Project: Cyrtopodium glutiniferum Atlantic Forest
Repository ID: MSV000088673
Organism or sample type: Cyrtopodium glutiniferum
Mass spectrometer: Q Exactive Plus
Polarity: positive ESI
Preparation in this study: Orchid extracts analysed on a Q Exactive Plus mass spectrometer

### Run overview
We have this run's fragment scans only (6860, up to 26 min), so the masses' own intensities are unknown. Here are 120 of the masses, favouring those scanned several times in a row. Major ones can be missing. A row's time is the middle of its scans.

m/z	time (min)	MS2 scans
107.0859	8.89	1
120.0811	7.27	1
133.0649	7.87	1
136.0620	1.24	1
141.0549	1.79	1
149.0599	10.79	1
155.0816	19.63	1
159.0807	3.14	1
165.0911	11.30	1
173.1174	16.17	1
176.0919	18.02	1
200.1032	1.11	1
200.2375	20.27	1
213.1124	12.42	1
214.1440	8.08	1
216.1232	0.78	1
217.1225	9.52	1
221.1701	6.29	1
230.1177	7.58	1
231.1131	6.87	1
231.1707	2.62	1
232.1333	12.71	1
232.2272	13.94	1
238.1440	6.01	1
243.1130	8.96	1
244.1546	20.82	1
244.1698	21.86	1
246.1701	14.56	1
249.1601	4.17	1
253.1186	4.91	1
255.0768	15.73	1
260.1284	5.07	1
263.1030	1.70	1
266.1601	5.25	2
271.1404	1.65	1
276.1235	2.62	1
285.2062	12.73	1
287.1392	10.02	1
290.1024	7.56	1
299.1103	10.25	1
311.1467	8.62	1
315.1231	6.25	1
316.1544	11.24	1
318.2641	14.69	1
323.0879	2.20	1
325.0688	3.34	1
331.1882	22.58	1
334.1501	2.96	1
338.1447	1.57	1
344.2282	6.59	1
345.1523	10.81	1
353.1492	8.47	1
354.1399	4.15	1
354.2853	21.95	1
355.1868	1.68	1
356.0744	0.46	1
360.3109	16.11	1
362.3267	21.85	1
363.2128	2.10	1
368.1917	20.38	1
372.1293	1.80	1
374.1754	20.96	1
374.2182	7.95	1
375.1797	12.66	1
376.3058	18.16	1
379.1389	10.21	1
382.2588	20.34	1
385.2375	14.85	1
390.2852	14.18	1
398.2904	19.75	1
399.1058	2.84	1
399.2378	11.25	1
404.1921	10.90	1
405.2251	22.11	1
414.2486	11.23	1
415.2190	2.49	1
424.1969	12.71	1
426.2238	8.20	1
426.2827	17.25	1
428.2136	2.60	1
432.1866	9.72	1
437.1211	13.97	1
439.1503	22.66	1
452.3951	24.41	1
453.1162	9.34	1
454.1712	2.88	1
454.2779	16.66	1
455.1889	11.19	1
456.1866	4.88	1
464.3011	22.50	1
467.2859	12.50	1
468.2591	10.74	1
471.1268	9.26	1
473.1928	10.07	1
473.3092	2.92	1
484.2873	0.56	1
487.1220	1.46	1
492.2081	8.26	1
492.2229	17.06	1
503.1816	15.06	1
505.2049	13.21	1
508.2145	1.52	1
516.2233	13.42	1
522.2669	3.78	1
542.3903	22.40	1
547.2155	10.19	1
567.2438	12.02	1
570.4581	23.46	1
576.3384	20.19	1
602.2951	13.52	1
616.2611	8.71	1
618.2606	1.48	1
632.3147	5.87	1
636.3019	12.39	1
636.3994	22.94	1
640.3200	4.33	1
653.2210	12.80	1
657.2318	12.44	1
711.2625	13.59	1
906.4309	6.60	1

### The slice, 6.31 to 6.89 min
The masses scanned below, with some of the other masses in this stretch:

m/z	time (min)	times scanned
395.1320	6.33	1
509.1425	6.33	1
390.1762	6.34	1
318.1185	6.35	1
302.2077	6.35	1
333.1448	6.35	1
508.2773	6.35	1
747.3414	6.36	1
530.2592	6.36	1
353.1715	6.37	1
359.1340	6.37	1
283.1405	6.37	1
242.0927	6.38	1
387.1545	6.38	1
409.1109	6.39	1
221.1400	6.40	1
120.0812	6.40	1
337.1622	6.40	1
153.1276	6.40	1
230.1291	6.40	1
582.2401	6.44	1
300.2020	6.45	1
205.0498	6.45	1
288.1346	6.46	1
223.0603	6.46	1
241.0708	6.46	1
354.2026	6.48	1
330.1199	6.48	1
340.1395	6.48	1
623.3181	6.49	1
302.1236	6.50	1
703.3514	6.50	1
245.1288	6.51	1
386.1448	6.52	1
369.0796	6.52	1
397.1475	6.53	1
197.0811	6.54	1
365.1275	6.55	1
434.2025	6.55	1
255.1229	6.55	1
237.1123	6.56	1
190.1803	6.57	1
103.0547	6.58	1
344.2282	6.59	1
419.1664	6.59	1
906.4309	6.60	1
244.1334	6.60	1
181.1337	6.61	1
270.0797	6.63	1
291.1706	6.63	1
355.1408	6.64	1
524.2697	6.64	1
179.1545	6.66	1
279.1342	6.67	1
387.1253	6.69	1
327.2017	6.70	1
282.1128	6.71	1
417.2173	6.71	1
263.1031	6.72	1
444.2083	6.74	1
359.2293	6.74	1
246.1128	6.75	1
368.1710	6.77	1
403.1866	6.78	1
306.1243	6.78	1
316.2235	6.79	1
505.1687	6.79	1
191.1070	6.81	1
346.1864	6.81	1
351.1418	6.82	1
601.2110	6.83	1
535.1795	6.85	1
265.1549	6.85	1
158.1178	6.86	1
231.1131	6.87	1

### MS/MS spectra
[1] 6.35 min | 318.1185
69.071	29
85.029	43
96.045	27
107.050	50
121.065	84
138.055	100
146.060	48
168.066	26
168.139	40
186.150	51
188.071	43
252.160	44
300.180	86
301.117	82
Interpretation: Best ion formula, uncertain: C13H20NO8+.
Peak assignments: m/z 69.071 C5H9+ | m/z 85.029 C4H5O2+ | m/z 96.045 C5H6NO+ | m/z 107.050 C7H7O+ | m/z 121.065 C8H9O+ (loss of C5H11NO7) | m/z 138.055 C7H8NO2+ (loss of C6H12O6) | m/z 146.060 C9H8NO+ | m/z 168.066 C8H10NO3+ (loss of C5H10O5) | m/z 168.139 C10H18NO+ (loss of C3H2O7) | m/z 186.150 C10H20NO2+ (loss of C3O6) | m/z 188.071 C11H10NO2+ | m/z 301.117 C13H19NO7+•

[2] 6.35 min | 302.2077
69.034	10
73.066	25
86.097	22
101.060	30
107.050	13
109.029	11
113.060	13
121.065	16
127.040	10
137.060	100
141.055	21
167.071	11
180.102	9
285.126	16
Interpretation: Best ion formula, uncertain: C14H28N3O4+. This spectrum alone may not be enough to confirm it.
Peak assignments: m/z 69.034 C4H5O+ | m/z 73.066 C4H9O+ | m/z 86.097 C5H12N+ | m/z 101.060 C5H9O2+ | m/z 107.050 C7H7O+ | m/z 109.029 C6H5O2+ | m/z 113.060 C6H9O2+ (loss of C8H19N3O2) | m/z 121.065 C8H9O+ | m/z 127.040 C6H7O3+ (loss of C8H21N3O) | m/z 137.060 C8H9O2+ | m/z 141.055 C7H9O3+ (loss of C7H19N3O)

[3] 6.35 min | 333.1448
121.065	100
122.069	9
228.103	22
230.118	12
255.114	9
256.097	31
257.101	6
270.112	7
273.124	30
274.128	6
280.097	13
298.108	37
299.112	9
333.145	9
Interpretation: Best ion formula, uncertain: C17H21N2O5+.
Peak assignments: m/z 121.065 C8H9O+ | m/z 228.103 C14H14NO2+ (loss of C3H7NO3) | m/z 230.118 C14H16NO2+ (loss of C3H5NO3) | m/z 255.114 C15H15N2O2+ (loss of C2H6O3) | m/z 256.097 C15H14NO3+ (loss of C2H7NO2) | m/z 273.124 C15H17N2O3+ (loss of C2H4O2) | m/z 280.097 C17H14NO3+ (loss of 2 H2O + NH3) | m/z 298.108 C17H16NO4+ (loss of H2O + NH3) | m/z 333.145 C17H21N2O5+ precursor

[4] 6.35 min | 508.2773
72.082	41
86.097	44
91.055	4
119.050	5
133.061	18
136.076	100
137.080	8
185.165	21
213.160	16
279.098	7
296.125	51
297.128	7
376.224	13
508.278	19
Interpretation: Ion C24H38N5O7+, likely [M+H]+ of C24H37N5O7; structure open. Likely class: Polypeptides.
Peak assignments: m/z 72.082 C4H10N+ | m/z 86.097 C5H12N+ | m/z 91.055 C7H7+ | m/z 119.050 C8H7O+ | m/z 133.061 C4H9N2O3+ | m/z 136.076 C8H10NO+ | m/z 185.165 C10H21N2O+ | m/z 213.160 C11H21N2O2+ | m/z 279.098 C13H15N2O5+ | m/z 296.125 C13H18N3O5+ | m/z 376.224 C20H30N3O4+ (loss of C4H8N2O3) | m/z 508.278 C24H38N5O7+ precursor

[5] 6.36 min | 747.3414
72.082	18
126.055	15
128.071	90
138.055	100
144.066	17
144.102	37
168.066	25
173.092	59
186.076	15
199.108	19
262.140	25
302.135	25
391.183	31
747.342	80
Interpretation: Ion C31H51N6O15+, likely [M+H]+ of C31H50N6O15; structure open.
Peak assignments: m/z 72.082 C4H10N+ | m/z 126.055 C6H8NO2+ | m/z 128.071 C6H10NO2+ | m/z 138.055 C7H8NO2+ | m/z 144.066 C6H10NO3+ | m/z 144.102 C7H14NO2+ | m/z 168.066 C8H10NO3+ | m/z 173.092 C7H13N2O3+ | m/z 186.076 C8H12NO4+ | m/z 199.108 C9H15N2O3+ | m/z 262.140 C10H20N3O5+ | m/z 302.135 C12H20N3O6+ | m/z 747.342 C31H51N6O15+ precursor

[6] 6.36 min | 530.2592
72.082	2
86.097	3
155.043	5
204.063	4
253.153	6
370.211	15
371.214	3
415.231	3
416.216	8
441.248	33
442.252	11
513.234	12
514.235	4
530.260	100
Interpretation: Appears at about the same time as scan 4, and the two masses fit one molecule, C24H37N5O7, as [M+H]+ there and [M+Na]+ here. That would make the ion C24H37N5NaO7+.
Peak assignments: m/z 72.082 C4H10N+ | m/z 86.097 C5H12N+ | m/z 155.043 C4H8N2NaO3+ | m/z 204.063 C9H11NNaO3+ | m/z 441.248 C22H34N4NaO4+ (loss of C2H3NO3) | m/z 513.234 C24H34N4NaO7+ (loss of NH3) | m/z 530.260 C24H37N5NaO7+ precursor

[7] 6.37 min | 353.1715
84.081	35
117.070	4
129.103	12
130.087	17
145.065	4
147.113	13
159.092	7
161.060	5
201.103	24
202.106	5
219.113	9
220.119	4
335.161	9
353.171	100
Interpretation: Ion C17H25N2O6+, likely [M+H]+ of C17H24N2O6; structure open. A better scan would help confirm this.
Peak assignments: m/z 84.081 C5H10N+ | m/z 117.070 C9H9+ | m/z 129.103 C6H13N2O+ | m/z 130.087 C6H12NO2+ | m/z 145.065 C10H9O+ | m/z 147.113 C6H15N2O2+ | m/z 159.092 C10H11N2+ (loss of C7H14O6) | m/z 161.060 C10H9O2+ (loss of C7H16N2O4) | m/z 201.103 C12H13N2O+ (loss of C5H12O5) | m/z 219.113 C12H15N2O2+ (loss of C5H10O4) | m/z 335.161 C17H23N2O5+ (loss of H2O) | m/z 353.171 C17H25N2O6+ precursor

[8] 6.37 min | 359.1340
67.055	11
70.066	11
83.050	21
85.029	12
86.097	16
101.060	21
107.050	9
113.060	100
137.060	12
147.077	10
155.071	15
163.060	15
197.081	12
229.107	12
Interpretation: Losses from the precursor: C6H10O5 to 197.081. By mass alone: 155.071 C8H11O3+, 147.077 C5H11N2O3+, 113.060 C6H9O2+, 107.050 C7H7O+, 101.060 C5H9O2+, 86.097 C5H12N+, 85.029 C4H5O2+, 83.050 C5H7O+. Commonly read as 86.097 (leucine or isoleucine immonium), though other structures fit.

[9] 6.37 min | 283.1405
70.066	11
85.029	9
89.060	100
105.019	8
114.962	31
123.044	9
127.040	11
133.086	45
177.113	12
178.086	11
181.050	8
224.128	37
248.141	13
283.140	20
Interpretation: By mass alone: 133.086 C6H13O3+, 123.044 C7H7O2+, 105.019 C3H5O4+, 89.060 C4H9O2+, 85.029 C4H5O2+, 70.066 C4H8N+. Commonly read as 133.086 (polyethylene glycol unit), 89.060 (polyethylene glycol unit), though other structures fit. Candidate ion formulas, none certain: C12H19N4O4+ 0.40.

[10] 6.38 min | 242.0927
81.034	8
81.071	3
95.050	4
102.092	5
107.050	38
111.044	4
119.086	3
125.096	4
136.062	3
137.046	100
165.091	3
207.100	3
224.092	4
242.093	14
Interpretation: By mass alone: 107.050 C7H7O+, 81.034 C5H5O+.

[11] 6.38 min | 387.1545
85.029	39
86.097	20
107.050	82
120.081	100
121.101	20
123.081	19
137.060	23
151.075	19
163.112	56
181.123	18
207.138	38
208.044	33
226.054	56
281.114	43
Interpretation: By mass alone: 163.112 C11H15O+, 137.060 C8H9O2+, 123.081 C8H11O+, 121.101 C9H13+, 120.081 C8H10N+, 107.050 C7H7O+, 86.097 C5H12N+, 85.029 C4H5O2+. Commonly read as 120.081 (phenylalanine immonium), 86.097 (leucine or isoleucine immonium), though other structures fit.

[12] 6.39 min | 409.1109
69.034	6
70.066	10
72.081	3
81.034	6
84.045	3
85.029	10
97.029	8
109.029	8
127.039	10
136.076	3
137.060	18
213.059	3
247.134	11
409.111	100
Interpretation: By mass alone: 136.076 C8H10NO+, 127.039 C6H7O3+, 109.029 C6H5O2+, 97.029 C5H5O2+, 85.029 C4H5O2+, 84.045 C4H6NO+, 81.034 C5H5O+, 72.081 C4H10N+, 70.066 C4H8N+, 69.034 C4H5O+. Commonly read as 136.076 (tyrosine immonium), 84.045 (glutamate or glutamine fragment), 70.066 (proline immonium), though other structures fit.

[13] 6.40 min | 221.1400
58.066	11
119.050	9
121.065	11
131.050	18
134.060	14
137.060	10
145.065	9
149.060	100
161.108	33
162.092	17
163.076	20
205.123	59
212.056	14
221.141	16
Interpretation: By mass alone: 162.092 C10H12NO+, 161.108 C10H13N2+.

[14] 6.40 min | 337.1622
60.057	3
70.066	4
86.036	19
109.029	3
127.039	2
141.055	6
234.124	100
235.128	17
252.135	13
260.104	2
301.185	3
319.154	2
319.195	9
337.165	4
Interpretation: By mass alone: 141.055 C7H9O3+.

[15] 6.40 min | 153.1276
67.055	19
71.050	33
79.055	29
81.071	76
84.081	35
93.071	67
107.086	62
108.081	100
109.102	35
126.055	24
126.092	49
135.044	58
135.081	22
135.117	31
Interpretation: Losses from the precursor: H2O to 135.117, C2H6O to 107.086. By mass alone: 135.117 C10H15+, 109.102 C8H13+, 108.081 C7H10N+, 107.086 C8H11+, 93.071 C7H9+, 84.081 C5H10N+, 81.071 C6H9+, 79.055 C6H7+, 71.050 C4H7O+, 67.055 C5H7+. Commonly read as 84.081 (lysine or pipecolate immonium), though other structures fit.

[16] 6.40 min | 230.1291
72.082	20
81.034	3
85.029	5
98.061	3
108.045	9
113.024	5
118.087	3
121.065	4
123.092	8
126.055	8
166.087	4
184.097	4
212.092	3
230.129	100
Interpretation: Candidate ion formulas, none certain: C13H16N3O+ 0.64. If right, neutral C13H15N3O, [M+H]+. Assuming C13H16N3O+: fragments: 123.092 C7H11N2+, 121.065 C8H9O+, 108.045 C6H6NO+, 98.061 C5H8NO+, 81.034 C5H5O+, 72.082 C4H10N+.

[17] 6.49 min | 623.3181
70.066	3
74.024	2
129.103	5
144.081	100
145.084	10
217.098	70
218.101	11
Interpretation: By mass alone: 144.081 C10H10N+. Candidate ion formulas, none certain: C31H47N2O11+ 0.29.

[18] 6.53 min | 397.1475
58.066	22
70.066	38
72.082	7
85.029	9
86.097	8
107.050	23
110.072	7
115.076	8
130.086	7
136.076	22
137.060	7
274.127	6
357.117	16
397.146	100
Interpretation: By mass alone: 136.076 C8H10NO+, 130.086 C6H12NO2+, 115.076 C6H11O2+, 110.072 C5H8N3+, 107.050 C7H7O+, 86.097 C5H12N+, 85.029 C4H5O2+, 72.082 C4H10N+, 70.066 C4H8N+. Commonly read as 136.076 (tyrosine immonium), 110.072 (histidine immonium), 86.097 (leucine or isoleucine immonium), though other structures fit.

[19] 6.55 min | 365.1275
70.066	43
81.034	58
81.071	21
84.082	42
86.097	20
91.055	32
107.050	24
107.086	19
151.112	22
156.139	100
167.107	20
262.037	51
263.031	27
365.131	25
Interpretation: By mass alone: 156.139 C9H18NO+, 151.112 C10H15O+, 107.086 C8H11+, 107.050 C7H7O+, 91.055 C7H7+, 86.097 C5H12N+, 84.082 C5H10N+, 81.071 C6H9+, 81.034 C5H5O+. Commonly read as 91.055 (benzyl or tropylium), 86.097 (leucine or isoleucine immonium), 84.082 (lysine or pipecolate immonium), though other structures fit.

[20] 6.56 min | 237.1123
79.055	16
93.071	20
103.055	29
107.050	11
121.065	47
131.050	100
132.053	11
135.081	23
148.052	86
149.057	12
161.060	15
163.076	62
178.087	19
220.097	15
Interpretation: Ion C13H17O4+, likely [M+H]+ of C13H16O4; structure open. A better scan would help confirm this.
Peak assignments: m/z 79.055 C6H7+ (loss of C7H10O4) | m/z 93.071 C7H9+ (loss of C6H8O4) | m/z 103.055 C8H7+ (loss of C5H10O4) | m/z 107.050 C7H7O+ (loss of C6H10O3) | m/z 121.065 C8H9O+ (loss of C5H8O3) | m/z 131.050 C9H7O+ (loss of C4H10O3) | m/z 135.081 C9H11O+ (loss of C4H6O3) | m/z 148.052 C9H8O2+• | m/z 161.060 C10H9O2+ (loss of C3H8O2) | m/z 163.076 C10H11O2+ (loss of C3H6O2)

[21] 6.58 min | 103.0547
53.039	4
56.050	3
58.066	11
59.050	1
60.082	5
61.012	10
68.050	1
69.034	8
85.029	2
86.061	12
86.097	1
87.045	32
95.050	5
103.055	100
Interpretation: The ion is C8H7+. May be an in-source fragment.

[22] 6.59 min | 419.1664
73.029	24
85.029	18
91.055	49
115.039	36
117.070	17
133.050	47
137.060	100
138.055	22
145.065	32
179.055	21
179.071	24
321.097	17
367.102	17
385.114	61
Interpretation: Candidate ion formulas, none certain: C17H27N2O10+ 0.78. Assuming C17H27N2O10+: fragment formulas: 321.097 C16H17O7+, 179.071 C10H11O3+, 179.055 C6H11O6+, 145.065 C10H9O+, 138.055 C7H8NO2+, 137.060 C8H9O2+, 133.050 C5H9O4+, 117.070 C9H9+, 115.039 C5H7O3+, 91.055 C7H7+, 85.029 C4H5O2+, 73.029 C3H5O2+.

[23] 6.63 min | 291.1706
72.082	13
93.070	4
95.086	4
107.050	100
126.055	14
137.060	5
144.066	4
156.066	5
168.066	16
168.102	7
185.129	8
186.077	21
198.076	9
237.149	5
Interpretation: Ion C16H23N2O3+, likely [M+H]+ of C16H22N2O3; structure open.
Peak assignments: m/z 72.082 C4H10N+ | m/z 93.070 C7H9+ (loss of C9H14N2O3) | m/z 95.086 C7H11+ (loss of C9H12N2O3) | m/z 107.050 C7H7O+ (loss of C9H16N2O2) | m/z 126.055 C6H8NO2+ (loss of C10H15NO) | m/z 137.060 C8H9O2+ (loss of C8H14N2O) | m/z 144.066 C6H10NO3+ (loss of C10H13N) | m/z 156.066 C7H10NO3+ (loss of C9H13N) | m/z 168.066 C8H10NO3+ (loss of C8H13N) | m/z 168.102 C9H14NO2+ (loss of C7H9NO) | m/z 185.129 C9H17N2O2+ (loss of C7H6O) | m/z 237.149 C14H21O3+ (loss of C2H2N2)

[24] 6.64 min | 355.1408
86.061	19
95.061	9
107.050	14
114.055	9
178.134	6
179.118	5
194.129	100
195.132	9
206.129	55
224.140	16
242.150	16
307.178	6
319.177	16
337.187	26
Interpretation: By mass alone: 114.055 C5H8NO2+, 107.050 C7H7O+, 95.061 C5H7N2+, 86.061 C4H8NO+.

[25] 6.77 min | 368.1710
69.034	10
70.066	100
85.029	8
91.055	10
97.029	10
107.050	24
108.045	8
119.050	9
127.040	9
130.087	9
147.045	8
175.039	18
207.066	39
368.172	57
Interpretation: Best ion formula, uncertain: C18H26NO7+.
Peak assignments: m/z 69.034 C4H5O+ | m/z 70.066 C4H8N+ | m/z 85.029 C4H5O2+ | m/z 91.055 C7H7+ | m/z 97.029 C5H5O2+ | m/z 107.050 C7H7O+ | m/z 108.045 C6H6NO+ | m/z 119.050 C8H7O+ | m/z 127.040 C6H7O3+ | m/z 130.087 C6H12NO2+ | m/z 147.045 C9H7O2+ | m/z 175.039 C10H7O3+ (loss of C8H19NO4) | m/z 207.066 C11H11O4+ (loss of C7H15NO3) | m/z 368.172 C18H26NO7+ precursor

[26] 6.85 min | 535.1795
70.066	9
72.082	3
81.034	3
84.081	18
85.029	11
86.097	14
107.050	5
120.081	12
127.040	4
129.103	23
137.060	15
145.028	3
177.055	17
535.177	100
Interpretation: By mass alone: 129.103 C6H13N2O+, 127.040 C6H7O3+, 120.081 C8H10N+, 107.050 C7H7O+, 86.097 C5H12N+, 85.029 C4H5O2+, 84.081 C5H10N+, 81.034 C5H5O+, 72.082 C4H10N+, 70.066 C4H8N+. Commonly read as 120.081 (phenylalanine immonium), 86.097 (leucine or isoleucine immonium), 84.081 (lysine or pipecolate immonium), though other structures fit.

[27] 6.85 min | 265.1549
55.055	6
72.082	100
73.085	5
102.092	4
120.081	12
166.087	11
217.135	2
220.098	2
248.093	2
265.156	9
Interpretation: [M+H]+ of C14H20N2O3; a weak lead is Valylphenylalanine, CC(C)C(N)C(=O)NC(Cc1ccccc1)C(=O)O or something close to it. Likely class: Carboxylic acids and derivatives.
Peak assignments: m/z 55.055 C4H7+ | m/z 72.082 C4H10N+ (loss of C10H11NO3) | m/z 102.092 C5H12NO+ (loss of C9H9NO2) | m/z 120.081 C8H10N+ (loss of C6H11NO3) | m/z 166.087 C9H12NO2+ (loss of C5H9NO) | m/z 265.156 C14H21N2O3+ precursor

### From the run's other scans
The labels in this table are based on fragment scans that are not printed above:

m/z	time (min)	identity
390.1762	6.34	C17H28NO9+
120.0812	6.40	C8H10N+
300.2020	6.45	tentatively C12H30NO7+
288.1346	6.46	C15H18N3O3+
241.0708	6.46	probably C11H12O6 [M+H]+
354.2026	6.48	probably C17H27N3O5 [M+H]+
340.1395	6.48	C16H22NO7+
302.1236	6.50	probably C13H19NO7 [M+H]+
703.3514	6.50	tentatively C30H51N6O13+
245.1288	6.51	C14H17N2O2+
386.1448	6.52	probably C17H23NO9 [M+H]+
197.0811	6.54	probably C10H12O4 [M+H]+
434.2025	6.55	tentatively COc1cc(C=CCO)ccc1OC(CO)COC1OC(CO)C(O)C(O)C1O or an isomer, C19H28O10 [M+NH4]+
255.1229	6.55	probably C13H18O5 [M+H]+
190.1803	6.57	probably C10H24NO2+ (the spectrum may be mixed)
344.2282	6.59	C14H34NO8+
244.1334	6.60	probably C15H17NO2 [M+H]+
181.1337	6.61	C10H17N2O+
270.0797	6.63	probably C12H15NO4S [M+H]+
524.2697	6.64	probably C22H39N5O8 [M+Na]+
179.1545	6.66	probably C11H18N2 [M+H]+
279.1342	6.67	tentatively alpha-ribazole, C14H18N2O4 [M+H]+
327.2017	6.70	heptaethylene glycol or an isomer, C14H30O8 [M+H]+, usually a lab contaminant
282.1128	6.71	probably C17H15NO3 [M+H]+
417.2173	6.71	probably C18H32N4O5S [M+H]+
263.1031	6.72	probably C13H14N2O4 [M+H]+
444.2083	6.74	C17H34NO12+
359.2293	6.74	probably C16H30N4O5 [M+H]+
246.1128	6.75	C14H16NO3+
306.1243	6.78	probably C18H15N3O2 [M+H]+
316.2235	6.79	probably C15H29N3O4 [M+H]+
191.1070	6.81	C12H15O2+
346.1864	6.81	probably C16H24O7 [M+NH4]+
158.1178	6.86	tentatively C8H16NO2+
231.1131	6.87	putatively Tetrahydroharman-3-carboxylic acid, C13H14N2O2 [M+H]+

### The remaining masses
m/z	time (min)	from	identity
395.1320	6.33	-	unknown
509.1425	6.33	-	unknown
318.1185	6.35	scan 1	tentatively C13H20NO8+
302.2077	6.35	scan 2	tentatively C14H28N3O4+
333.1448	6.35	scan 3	tentatively C17H21N2O5+
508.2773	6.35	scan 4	probably C24H37N5O7 [M+H]+
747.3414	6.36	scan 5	probably C31H50N6O15 [M+H]+
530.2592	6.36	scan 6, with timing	probably [M+Na]+ of the molecule that gives 508.2773 (C24H37N5O7)
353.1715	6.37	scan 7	probably C17H24N2O6 [M+H]+
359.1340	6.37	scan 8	unknown
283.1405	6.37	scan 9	unknown
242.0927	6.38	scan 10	unknown
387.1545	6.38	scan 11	unknown
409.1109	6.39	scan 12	unknown
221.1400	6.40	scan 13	unknown
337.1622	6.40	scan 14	unknown
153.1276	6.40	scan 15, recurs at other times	unknown (perhaps background, or a peak's tail)
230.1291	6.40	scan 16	unknown
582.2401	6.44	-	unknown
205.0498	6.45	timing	probably [M+H-2H2O]+ of the molecule that gives 241.0708 (C11H12O6)
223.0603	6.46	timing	probably [M+H-H2O]+ of the molecule that gives 241.0708 (C11H12O6)
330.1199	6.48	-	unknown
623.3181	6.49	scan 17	unknown
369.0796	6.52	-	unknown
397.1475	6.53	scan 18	unknown
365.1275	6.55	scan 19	unknown
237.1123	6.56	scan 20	probably C13H16O4 [M+H]+
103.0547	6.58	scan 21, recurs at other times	probably C8H7+ (perhaps background, or a peak's tail)
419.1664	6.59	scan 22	unknown
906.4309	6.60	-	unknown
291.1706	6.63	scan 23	probably C16H22N2O3 [M+H]+
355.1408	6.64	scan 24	unknown
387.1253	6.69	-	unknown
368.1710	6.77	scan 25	tentatively C18H26NO7+
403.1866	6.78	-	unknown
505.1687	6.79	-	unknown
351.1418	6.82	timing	probably [M+Na]+ of the molecule that gives 346.1864 (C16H24O7)
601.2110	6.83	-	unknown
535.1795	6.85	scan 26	unknown
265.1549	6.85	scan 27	tentatively Valylphenylalanine or an isomer, C14H20N2O3 [M+H]+

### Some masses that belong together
- At 6.35 min, 2 masses probably come from one molecule, C24H37N5O7: 508.2773 [M+H]+ and 530.2592 [M+Na]+.
- At 6.46 min, 3 masses probably come from one molecule, C11H12O6: 241.0708 [M+H]+, 223.0603 [M+H-H2O]+ and 205.0498 [M+H-2H2O]+.
- At 6.81 min, 2 masses probably come from one molecule, C16H24O7: 346.1864 [M+NH4]+ and 351.1418 [M+Na]+.